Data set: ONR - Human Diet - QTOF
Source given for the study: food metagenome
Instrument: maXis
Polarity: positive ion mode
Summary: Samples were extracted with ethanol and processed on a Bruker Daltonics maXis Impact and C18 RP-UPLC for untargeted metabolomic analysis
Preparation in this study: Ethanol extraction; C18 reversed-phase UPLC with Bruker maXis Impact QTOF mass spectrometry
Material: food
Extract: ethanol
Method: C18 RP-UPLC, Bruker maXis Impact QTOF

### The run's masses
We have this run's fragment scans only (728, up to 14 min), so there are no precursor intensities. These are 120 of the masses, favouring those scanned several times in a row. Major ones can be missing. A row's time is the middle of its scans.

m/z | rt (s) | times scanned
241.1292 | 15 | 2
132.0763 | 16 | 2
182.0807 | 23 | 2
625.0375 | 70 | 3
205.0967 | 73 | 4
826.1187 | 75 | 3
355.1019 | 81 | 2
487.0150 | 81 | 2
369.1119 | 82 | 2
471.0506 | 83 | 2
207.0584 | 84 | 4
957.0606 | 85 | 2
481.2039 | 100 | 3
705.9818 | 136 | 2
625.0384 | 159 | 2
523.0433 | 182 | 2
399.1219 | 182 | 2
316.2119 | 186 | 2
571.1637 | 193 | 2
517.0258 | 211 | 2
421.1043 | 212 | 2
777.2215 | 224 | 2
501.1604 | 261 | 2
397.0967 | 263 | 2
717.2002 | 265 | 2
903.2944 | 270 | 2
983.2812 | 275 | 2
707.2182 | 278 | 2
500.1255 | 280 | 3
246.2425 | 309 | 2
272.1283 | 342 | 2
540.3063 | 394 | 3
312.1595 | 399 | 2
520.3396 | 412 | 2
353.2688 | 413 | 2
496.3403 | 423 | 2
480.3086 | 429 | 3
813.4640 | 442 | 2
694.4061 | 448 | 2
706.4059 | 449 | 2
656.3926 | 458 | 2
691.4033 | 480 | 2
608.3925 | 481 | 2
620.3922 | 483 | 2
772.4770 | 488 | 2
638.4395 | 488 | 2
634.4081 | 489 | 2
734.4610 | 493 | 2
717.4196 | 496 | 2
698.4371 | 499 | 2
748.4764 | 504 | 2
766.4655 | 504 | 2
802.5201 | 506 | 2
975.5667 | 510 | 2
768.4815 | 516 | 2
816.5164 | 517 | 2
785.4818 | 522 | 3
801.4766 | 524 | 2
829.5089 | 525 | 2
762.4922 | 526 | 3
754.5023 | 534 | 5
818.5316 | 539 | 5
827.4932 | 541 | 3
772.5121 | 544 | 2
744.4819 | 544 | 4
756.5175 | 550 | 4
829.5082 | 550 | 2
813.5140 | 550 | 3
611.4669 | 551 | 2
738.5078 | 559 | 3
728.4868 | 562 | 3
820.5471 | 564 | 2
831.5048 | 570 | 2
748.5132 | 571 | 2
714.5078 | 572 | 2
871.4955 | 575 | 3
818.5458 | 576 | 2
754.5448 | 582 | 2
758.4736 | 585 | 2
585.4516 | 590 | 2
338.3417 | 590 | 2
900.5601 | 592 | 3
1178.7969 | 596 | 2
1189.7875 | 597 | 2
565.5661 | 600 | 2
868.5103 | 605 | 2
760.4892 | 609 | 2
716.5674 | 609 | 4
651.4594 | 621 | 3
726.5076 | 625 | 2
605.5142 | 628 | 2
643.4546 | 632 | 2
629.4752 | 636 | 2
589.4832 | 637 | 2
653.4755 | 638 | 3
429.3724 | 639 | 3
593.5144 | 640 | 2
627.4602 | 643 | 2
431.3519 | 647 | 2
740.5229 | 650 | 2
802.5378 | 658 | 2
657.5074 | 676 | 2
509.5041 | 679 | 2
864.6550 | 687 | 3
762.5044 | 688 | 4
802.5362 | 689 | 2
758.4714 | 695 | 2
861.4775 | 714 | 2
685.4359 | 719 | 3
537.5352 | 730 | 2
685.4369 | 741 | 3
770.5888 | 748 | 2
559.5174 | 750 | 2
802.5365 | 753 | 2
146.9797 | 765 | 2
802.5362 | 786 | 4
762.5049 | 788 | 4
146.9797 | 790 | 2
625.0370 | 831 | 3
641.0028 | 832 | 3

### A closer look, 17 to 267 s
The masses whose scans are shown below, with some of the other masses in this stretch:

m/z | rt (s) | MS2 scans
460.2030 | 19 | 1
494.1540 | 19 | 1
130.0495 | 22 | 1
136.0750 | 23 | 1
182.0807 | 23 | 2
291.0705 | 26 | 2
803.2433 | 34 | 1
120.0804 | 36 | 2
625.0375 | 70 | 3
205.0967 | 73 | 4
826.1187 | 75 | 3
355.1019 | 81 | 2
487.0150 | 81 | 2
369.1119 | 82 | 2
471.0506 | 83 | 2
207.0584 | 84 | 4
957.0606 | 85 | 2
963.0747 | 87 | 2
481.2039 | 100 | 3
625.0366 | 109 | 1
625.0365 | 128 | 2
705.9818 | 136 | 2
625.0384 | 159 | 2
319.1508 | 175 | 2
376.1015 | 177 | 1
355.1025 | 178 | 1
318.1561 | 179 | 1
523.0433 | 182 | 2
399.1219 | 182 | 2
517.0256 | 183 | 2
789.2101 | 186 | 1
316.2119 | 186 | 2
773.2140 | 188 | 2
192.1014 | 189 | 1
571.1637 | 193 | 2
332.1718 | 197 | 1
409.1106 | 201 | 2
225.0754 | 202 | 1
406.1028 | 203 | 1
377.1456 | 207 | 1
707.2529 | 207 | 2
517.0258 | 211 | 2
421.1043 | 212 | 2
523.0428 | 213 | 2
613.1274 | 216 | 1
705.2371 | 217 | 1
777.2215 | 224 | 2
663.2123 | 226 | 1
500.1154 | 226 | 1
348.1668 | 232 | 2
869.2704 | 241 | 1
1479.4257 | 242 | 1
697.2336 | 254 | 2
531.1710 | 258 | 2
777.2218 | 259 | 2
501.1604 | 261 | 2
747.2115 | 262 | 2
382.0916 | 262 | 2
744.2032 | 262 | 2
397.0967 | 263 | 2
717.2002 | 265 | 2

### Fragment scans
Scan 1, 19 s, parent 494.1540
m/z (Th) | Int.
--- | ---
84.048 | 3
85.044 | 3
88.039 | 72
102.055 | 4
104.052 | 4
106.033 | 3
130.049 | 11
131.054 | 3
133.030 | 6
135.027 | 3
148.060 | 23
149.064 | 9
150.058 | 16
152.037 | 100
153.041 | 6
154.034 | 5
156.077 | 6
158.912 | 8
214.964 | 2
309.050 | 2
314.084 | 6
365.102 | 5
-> Fragments with one fitting formula: 130.049 C5H8NO3+, 88.039 C3H6NO2+. Formula: undetermined. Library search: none.

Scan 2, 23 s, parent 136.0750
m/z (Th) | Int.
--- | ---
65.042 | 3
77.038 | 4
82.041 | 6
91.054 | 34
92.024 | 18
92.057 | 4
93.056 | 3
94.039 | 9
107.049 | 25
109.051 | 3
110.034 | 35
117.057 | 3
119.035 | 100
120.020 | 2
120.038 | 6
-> The ion is C8H10NO+. This scan alone may not settle the call. Some main peaks are unassigned, so the spectrum may be mixed.

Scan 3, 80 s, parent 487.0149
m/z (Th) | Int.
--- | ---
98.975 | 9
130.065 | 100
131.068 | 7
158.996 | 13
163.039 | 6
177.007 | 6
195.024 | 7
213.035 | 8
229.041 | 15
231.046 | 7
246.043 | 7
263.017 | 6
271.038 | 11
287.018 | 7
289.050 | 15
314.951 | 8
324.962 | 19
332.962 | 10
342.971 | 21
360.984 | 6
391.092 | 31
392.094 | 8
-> Mass differences fit C6H10O5 to 324.962. Fragments with one fitting formula: 130.065 C9H8N+. Formula: undetermined. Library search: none.

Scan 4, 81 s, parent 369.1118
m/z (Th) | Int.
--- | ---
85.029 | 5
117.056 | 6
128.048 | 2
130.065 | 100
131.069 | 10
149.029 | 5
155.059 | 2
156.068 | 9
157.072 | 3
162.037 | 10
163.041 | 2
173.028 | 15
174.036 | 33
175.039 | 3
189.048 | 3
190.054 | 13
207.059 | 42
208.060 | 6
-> [M+H]+ of C16H20N2O6S, probably 3-Indolylmethyldesulfoglucosinolate, OCC1OC(SC(Cc2c[nH]c3ccccc23)=NO)C(O)C(O)C1O. Estimated probability 0.76.
Chance of each structure for C16H20N2O6S [M+H]+: 3-Indolylmethyldesulfoglucosinolate, OCC1OC(SC(Cc2c[nH]c3ccccc23)=NO)C(O)C(O)C1O 76%; other 24%
Peak formulas, by exact mass: 85.029 C4H5O2+; 130.065 C9H8N+ indolylmethyl (quinolinium); 162.037 C9H8NS+; 173.028 C10H7NS+•; 174.036 C10H8NS+ (loss of C6H13NO6); 207.059 C10H11N2OS+ (piece *SC(Cc1c[nH]c2ccccc12)=NO)

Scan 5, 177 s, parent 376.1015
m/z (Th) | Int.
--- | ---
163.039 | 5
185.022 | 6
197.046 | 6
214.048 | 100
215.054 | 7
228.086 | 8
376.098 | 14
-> Mass differences fit C6H10O5 to 214.048. Formula: undetermined. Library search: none.

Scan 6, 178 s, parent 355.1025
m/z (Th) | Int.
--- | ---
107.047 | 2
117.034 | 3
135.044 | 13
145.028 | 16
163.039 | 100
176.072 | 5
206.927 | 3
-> [M+H]+ of C16H18O9, probably Chlorogenic Acid, O=C(C=Cc1ccc(O)c(O)c1)OC1CC(O)(C(=O)O)CC(O)C1O. Estimated probability 0.86.
Chance of each structure for C16H18O9 [M+H]+: Chlorogenic Acid, O=C(C=Cc1ccc(O)c(O)c1)OC1CC(O)(C(=O)O)CC(O)C1O 86%; Cryptochlorogenic acid, O=C(C=Cc1ccc(O)c(O)c1)OC1C(O)CC(O)(C(=O)O)CC1O 4%; other 10%
Peak formulas, by exact mass: 135.044 C8H7O2+ (piece *C=Cc1ccc(O)c(O)c1); 145.028 C9H5O2+; 163.039 C9H7O3+ caffeoyl acylium

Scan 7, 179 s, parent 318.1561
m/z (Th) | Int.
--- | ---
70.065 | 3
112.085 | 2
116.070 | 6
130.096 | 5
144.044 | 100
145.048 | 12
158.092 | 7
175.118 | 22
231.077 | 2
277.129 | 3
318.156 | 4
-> Tentatively N-(1H-indolyl-3-carbonyl)-arginine (2), N=C(N)NCCCC(NC(=O)c1c[nH]c2ccccc12)C(=O)O (C15H19N5O3, [M+H]+). Estimated probability 0.55. Likely class: Carboxylic acids and derivatives.
Chance of each structure for C15H19N5O3 [M+H]+: N-(1H-indolyl-3-carbonyl)-arginine (2), N=C(N)NCCCC(NC(=O)c1c[nH]c2ccccc12)C(=O)O 55%; other 45%
Peak formulas, by exact mass: 116.070 C5H10NO2+; 130.096 C5H12N3O+ (loss of C10H8N2O2); 144.044 C9H6NO+ (loss of C6H14N4O2); 158.092 C6H12N3O2+ (loss of C9H8N2O); 175.118 C6H15N4O2+ (loss of C9H5NO); 318.156 C15H20N5O3+ (precursor)

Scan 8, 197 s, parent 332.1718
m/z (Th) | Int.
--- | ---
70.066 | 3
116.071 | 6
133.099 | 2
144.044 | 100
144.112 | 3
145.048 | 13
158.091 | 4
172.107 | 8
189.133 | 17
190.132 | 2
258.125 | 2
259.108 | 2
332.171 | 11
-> Likely formula C16H21N5O3 ([M+H]+, ion C16H22N5O3+). Estimated probability 0.95.
Chance of each structure for C16H21N5O3 [M+H]+: CN(CCCC(NC(=O)c1c[nH]c2ccccc12)C(=O)O)C(=N)N (in silico) 7%; CN=C(N)NCCCC(NC(=O)c1c[nH]c2ccccc12)C(=O)O (in silico) 3%; other 90%
Peak formulas, by exact mass: 116.071 C5H10NO2+; 144.044 C9H6NO+ (loss of C7H16N4O2); 172.107 C7H14N3O2+ (loss of C9H8N2O); 332.171 C16H22N5O3+ (precursor)

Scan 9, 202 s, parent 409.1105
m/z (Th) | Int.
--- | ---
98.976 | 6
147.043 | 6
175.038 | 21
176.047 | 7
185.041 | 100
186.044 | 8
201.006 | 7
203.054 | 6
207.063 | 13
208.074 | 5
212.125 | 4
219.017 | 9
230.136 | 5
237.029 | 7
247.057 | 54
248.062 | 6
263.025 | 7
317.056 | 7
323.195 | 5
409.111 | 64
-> Likely formula C17H22O10 ([M+Na]+, ion C17H22NaO10+). Estimated probability 0.97. Likely class: Cinnamic acids and derivatives.
Peak formulas, by exact mass: 147.043 C9H7O2+; 175.038 C10H7O3+; 185.041 C6H10NaO5+; 203.054 C8H11O6+; 207.063 C9H12NaO4+; 247.057 C11H12NaO5+ (loss of C6H10O5); 409.111 C17H22NaO10+ (precursor)

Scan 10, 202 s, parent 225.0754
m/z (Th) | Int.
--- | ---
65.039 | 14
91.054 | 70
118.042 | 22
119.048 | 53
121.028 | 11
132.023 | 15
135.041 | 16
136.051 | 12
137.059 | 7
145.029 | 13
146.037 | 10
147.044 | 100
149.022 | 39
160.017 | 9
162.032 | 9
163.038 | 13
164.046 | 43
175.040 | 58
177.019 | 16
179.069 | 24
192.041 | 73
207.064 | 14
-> C11H12O5, [M+H]+: Sinapic acid or an isomer (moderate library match). c1(O)c(OC)cc(C=CC(=O)O)cc1OC.
Peak formulas, by exact mass: 65.039 C5H5+ (loss of C6H8O5); 91.054 C7H7+ (loss of C4H6O5); 118.042 C8H6O+•; 119.048 C8H7O+ (loss of C3H6O4); 121.028 C7H5O2+ (loss of C4H8O3); 145.029 C9H5O2+; 147.044 C9H7O2+ (loss of C2H6O3); 149.022 C8H5O3+ (loss of C3H8O2); 163.038 C9H7O3+ (loss of C2H6O2); 164.046 C9H8O3+•; 192.041 C10H8O4+•; 207.064 C11H11O4+ (loss of H2O)

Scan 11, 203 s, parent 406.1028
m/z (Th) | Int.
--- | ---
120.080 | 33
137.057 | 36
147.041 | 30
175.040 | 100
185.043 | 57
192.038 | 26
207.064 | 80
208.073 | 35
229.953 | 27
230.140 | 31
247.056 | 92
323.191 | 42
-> C16H19F3N3O4S+ fits the precursor's mass; [M+H]+ of C16H18F3N3O4S. Structure not assigned.
Peak formulas, by exact mass: 120.080 C8H10N+; 137.057 C6H8F3+; 147.041 C7H6F3+; 185.043 C9H10FOS+; 192.038 C6H5F3N3O+; 208.073 C6H11FN3O4+ (loss of C10H8F2S); 230.140 C14H18N2O+•

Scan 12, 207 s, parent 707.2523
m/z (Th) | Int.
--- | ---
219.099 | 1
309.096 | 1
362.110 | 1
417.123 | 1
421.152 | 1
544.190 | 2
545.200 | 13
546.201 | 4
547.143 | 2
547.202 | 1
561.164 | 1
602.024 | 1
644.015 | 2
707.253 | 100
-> Tentatively Clemastanin B, COc1cc(CC2COC(c3ccc(OC4OC(CO)C(O)C(O)C4O)c(OC)c3)C2CO)ccc1OC1OC(CO)C(O)C(O)C1O or a related isomer (C32H44O16, [M+Na]+). Estimated probability 0.58.
Chance of each structure for C32H44O16 [M+Na]+: Clemastanin B, COc1cc(CC2COC(c3ccc(OC4OC(CO)C(O)C(O)C4O)c(OC)c3)C2CO)ccc1OC1OC(CO)C(O)C(O)C1O 10%; COc1cc(CC2COCC2C(O)c2ccc(OC3OC(CO)C(O)C(O)C3O)c(OC)c2)ccc1OC1OC(CO)C(O)C(O)C1O 4%; other 86%
Peak formulas, by exact mass: 219.099 C11H16NaO3+; 309.096 C15H17O7+; 417.123 C14H25O14+; 544.190 C26H33NaO11+•; 547.143 C24H28NaO13+ (loss of C8H16O3); 707.253 C32H44NaO16+ (precursor)

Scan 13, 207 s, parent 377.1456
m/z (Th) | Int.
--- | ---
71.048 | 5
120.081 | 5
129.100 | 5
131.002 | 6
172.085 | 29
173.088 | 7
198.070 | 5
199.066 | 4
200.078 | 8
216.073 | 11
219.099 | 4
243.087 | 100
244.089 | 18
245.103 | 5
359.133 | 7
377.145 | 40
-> [M+H]+ of C17H20N4O6. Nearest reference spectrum Riboflavin, Cc1cc2nc3c(O)nc(=O)nc-3n(CC(O)C(O)C(O)CO)c2cc1C; the fit is partial, so an isomer is as likely.
Peak formulas, by exact mass: 216.073 C8H12N2O5+•; 243.087 C12H11N4O2+ (loss of C5H10O4); 377.145 C17H21N4O6+ (precursor)

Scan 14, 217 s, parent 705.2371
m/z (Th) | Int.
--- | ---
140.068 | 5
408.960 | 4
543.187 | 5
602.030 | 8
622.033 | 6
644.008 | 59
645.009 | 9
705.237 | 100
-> Best ion formula, uncertain: C32H42NaO16+. This scan alone may not settle the call.

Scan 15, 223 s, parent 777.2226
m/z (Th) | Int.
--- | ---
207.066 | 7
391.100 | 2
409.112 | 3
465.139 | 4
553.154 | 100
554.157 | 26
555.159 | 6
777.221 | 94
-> Likely formula C34H42O19 ([M+Na]+, ion C34H42NaO19+). Estimated probability 0.97. Likely class: Cinnamic acids and derivatives.
Chance of each structure for C34H42O19 [M+Na]+: 1,2-Disinapoylgentiobiose, COc1cc(C=CC(=O)OC2OC(COC3OC(CO)C(O)C(O)C3O)C(O)C(O)C2OC(=O)C=Cc2cc(OC)c(O)c(OC)c2)cc(OC)c1O 21%; Sibiricose A4, COc1cc(C=CC(=O)OC2C(CO)OC(OC3(CO)OC(CO)C(O)C3OC(=O)C=Cc3cc(OC)c(O)c(OC)c3)C(O)C2O)cc(OC)c1O 7%; COc1cc(C=CC(=O)OCC2OC(OCC3OC(OC(=O)C=Cc4cc(OC)c(O)c(OC)c4)C(O)C(O)C3O)C(O)C(O)C2O)cc(OC)c1O 6%; COc1cc(C=CC(=O)OC2OC(COC3OC(CO)C(O)C(O)C3O)C(OC(=O)C=Cc3cc(OC)c(O)c(OC)c3)C(O)C2O)cc(OC)c1O 4%; 3',6-Disinapoylsucrose, COc1cc(C=CC(=O)OCC2OC(OC3(CO)OC(CO)C(O)C3OC(=O)C=Cc3cc(OC)c(O)c(OC)c3)C(O)C(O)C2O)cc(OC)c1O 4%; other 58%
Peak formulas, by exact mass: 465.139 C22H25O11+; 777.221 C34H42NaO19+ (precursor)

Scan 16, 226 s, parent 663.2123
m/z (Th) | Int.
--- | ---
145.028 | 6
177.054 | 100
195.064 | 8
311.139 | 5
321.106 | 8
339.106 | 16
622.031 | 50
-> Tentatively COc1cc(C=CC(=O)OCC2OC(OC3(CO)OC(CO)C(O)C3O)C(O)C(OC3OC(CO)C(O)C(O)C3O)C2O)ccc1O or a related isomer (C28H40O19, [M+H-H2O]+). Estimated probability 0.51.
Peak formulas, by exact mass: 145.028 C9H5O2+; 177.054 C10H9O3+; 195.064 C10H11O4+; 339.106 C16H19O8+

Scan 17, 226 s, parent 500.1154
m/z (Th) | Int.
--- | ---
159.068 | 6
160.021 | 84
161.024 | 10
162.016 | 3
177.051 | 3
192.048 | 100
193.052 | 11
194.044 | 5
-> Candidate ion formulas, none certain: C22H23NNaO11+, score 0.42. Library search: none.

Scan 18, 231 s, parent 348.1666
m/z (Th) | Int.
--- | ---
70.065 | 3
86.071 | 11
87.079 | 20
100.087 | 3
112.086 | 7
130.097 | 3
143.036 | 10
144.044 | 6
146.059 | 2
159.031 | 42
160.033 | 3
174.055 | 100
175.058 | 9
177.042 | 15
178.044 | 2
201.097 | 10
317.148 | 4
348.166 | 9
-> Likely formula C16H21N5O4 ([M+H]+, ion C16H22N5O4+). Estimated probability 0.99.
Peak formulas, by exact mass: 86.071 C3H8N3+; 112.086 C5H10N3+; 144.044 C9H6NO+; 159.031 C9H5NO2+•; 174.055 C10H8NO2+ (loss of C6H14N4O2); 177.042 C9H7NO3+•; 201.097 C7H13N4O3+ (loss of C9H9NO); 348.166 C16H22N5O4+ (precursor)

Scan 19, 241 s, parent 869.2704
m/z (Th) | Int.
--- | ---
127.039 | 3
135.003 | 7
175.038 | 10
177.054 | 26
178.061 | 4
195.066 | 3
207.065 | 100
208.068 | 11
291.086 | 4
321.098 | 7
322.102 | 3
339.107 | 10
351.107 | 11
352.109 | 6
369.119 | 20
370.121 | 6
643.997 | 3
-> The ion is C39H49O22+. Estimated probability 0.94.
Peak formulas, by exact mass: 175.038 C10H7O3+; 177.054 C10H9O3+; 207.065 C11H11O4+; 291.086 C15H15O6+; 339.107 C16H19O8+; 351.107 C17H19O8+; 369.119 C17H21O9+

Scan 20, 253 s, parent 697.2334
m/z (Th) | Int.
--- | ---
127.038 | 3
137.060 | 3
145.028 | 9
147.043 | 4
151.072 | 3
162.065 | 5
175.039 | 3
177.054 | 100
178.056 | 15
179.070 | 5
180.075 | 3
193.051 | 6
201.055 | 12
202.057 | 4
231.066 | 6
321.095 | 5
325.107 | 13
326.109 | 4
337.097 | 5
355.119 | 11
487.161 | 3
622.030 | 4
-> The ion is C32H41O17+. Estimated probability 0.92.
Peak formulas, by exact mass: 145.028 C9H5O2+; 147.043 C9H7O2+; 177.054 C10H9O3+; 179.070 C10H11O3+; 201.055 C12H9O3+; 321.095 C16H17O7+; 325.107 C19H17O5+; 337.097 C9H21O13+

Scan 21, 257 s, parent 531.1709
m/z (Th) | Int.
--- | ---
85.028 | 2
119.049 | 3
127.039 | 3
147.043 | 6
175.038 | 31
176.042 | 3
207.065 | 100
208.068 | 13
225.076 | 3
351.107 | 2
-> The ion is C23H31O14+. Estimated probability 1.00.
Peak formulas, by exact mass: 147.043 C9H7O2+; 175.038 C10H7O3+; 207.065 C11H11O4+

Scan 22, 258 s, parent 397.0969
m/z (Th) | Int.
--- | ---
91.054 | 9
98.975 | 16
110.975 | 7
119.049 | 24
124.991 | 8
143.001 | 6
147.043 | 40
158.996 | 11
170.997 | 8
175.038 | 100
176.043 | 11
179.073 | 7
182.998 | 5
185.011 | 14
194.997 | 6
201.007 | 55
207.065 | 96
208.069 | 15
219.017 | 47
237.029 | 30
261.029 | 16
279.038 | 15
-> Reads as metal adduct ion. Estimated probability 0.56.

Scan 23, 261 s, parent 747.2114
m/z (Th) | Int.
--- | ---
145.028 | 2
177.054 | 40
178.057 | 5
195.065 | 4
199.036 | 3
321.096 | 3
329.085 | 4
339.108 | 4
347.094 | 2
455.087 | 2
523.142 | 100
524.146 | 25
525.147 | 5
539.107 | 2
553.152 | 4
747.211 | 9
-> Likely formula C33H40O18 ([M+Na]+, ion C33H40NaO18+). Estimated probability 0.99.
Chance of each structure for C33H40O18 [M+Na]+: 2-Feruloyl-1-sinapoylgentiobiose, COc1cc(C=CC(=O)OC2C(OC(=O)C=Cc3cc(OC)c(O)c(OC)c3)OC(COC3OC(CO)C(O)C(O)C3O)C(O)C2O)ccc1O 14%; other 86%
Peak formulas, by exact mass: 177.054 C10H9O3+; 195.065 C10H11O4+; 339.108 C16H19O8+; 747.211 C33H40NaO18+ (precursor)

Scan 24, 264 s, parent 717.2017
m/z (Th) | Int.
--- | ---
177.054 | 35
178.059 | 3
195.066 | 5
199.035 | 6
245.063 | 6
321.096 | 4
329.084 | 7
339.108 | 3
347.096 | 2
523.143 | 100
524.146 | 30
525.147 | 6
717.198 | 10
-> 1,2-Diferuloylgentiobiose, COc1cc(C=CC(=O)OC2OC(COC3OC(CO)C(O)C(O)C3O)C(O)C(O)C2OC(=O)C=Cc2ccc(O)c(OC)c2)ccc1O or a close isomer (C32H38O17, [M+Na]+). Estimated probability 0.93.
Peak formulas, by exact mass: 177.054 C10H9O3+; 195.066 C10H11O4+; 245.063 C8H14NaO7+; 321.096 C16H17O7+; 329.084 C12H18NaO9+; 717.198 C32H38NaO17+ (precursor)

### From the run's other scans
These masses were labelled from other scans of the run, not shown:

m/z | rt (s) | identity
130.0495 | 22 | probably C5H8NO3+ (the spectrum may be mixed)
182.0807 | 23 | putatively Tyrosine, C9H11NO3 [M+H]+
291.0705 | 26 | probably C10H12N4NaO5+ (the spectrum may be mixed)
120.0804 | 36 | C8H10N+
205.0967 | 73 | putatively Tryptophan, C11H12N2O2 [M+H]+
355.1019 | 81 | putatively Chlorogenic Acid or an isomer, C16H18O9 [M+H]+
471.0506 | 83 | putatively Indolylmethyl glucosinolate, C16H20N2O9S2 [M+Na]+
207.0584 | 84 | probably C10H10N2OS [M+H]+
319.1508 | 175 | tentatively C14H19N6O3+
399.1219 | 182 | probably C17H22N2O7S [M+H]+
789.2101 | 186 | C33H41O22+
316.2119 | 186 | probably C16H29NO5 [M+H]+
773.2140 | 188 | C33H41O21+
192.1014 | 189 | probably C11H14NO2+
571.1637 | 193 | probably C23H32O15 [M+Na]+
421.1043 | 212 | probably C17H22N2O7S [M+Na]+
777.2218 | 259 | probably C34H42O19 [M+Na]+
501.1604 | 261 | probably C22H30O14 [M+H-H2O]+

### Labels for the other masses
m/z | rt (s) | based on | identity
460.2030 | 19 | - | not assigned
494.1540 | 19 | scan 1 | not assigned
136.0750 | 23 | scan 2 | probably C8H10NO+ (the spectrum may be mixed)
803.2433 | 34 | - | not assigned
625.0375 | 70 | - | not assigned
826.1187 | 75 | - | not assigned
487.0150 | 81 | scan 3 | not assigned
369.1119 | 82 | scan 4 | likely 3-Indolylmethyldesulfoglucosinolate, C16H20N2O6S [M+H]+
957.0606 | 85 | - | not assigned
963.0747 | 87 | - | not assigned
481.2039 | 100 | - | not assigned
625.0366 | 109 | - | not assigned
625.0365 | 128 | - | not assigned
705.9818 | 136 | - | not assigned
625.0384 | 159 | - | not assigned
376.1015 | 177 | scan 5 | not assigned
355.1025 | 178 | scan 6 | likely Chlorogenic Acid, C16H18O9 [M+H]+
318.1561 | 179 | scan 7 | tentatively N-(1H-indolyl-3-carbonyl)-arginine (2), C15H19N5O3 [M+H]+
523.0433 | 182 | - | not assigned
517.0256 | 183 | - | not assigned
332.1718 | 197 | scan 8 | probably C16H21N5O3 [M+H]+
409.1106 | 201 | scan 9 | probably C17H22O10 [M+Na]+
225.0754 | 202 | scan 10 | tentatively Sinapic acid or an isomer, C11H12O5 [M+H]+
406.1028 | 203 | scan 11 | probably C16H18F3N3O4S [M+H]+
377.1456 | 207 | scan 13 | tentatively Riboflavin or an isomer, C17H20N4O6 [M+H]+
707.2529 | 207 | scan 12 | tentatively Clemastanin B or an isomer, C32H44O16 [M+Na]+
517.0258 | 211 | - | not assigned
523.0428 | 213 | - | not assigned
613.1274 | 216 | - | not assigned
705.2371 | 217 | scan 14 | tentatively C32H42NaO16+
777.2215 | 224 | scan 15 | probably C34H42O19 [M+Na]+
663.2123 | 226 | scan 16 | tentatively COc1cc(C=CC(=O)OCC2OC(OC3(CO)OC(CO)C(O)C3O)C(O)C(OC3OC(CO)C(O)C(O)C3O)C2O)ccc1O or an isomer, C28H40O19 [M+H-H2O]+
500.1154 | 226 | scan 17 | not assigned
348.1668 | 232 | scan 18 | probably C16H21N5O4 [M+H]+
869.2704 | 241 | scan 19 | C39H49O22+
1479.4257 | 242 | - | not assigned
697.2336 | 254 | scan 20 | C32H41O17+
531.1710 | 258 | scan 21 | C23H31O14+
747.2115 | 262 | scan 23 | probably C33H40O18 [M+Na]+
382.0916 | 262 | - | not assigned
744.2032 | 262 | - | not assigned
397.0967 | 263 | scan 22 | probably a metal adduct ion
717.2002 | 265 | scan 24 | 1,2-Diferuloylgentiobiose or an isomer, C32H38O17 [M+Na]+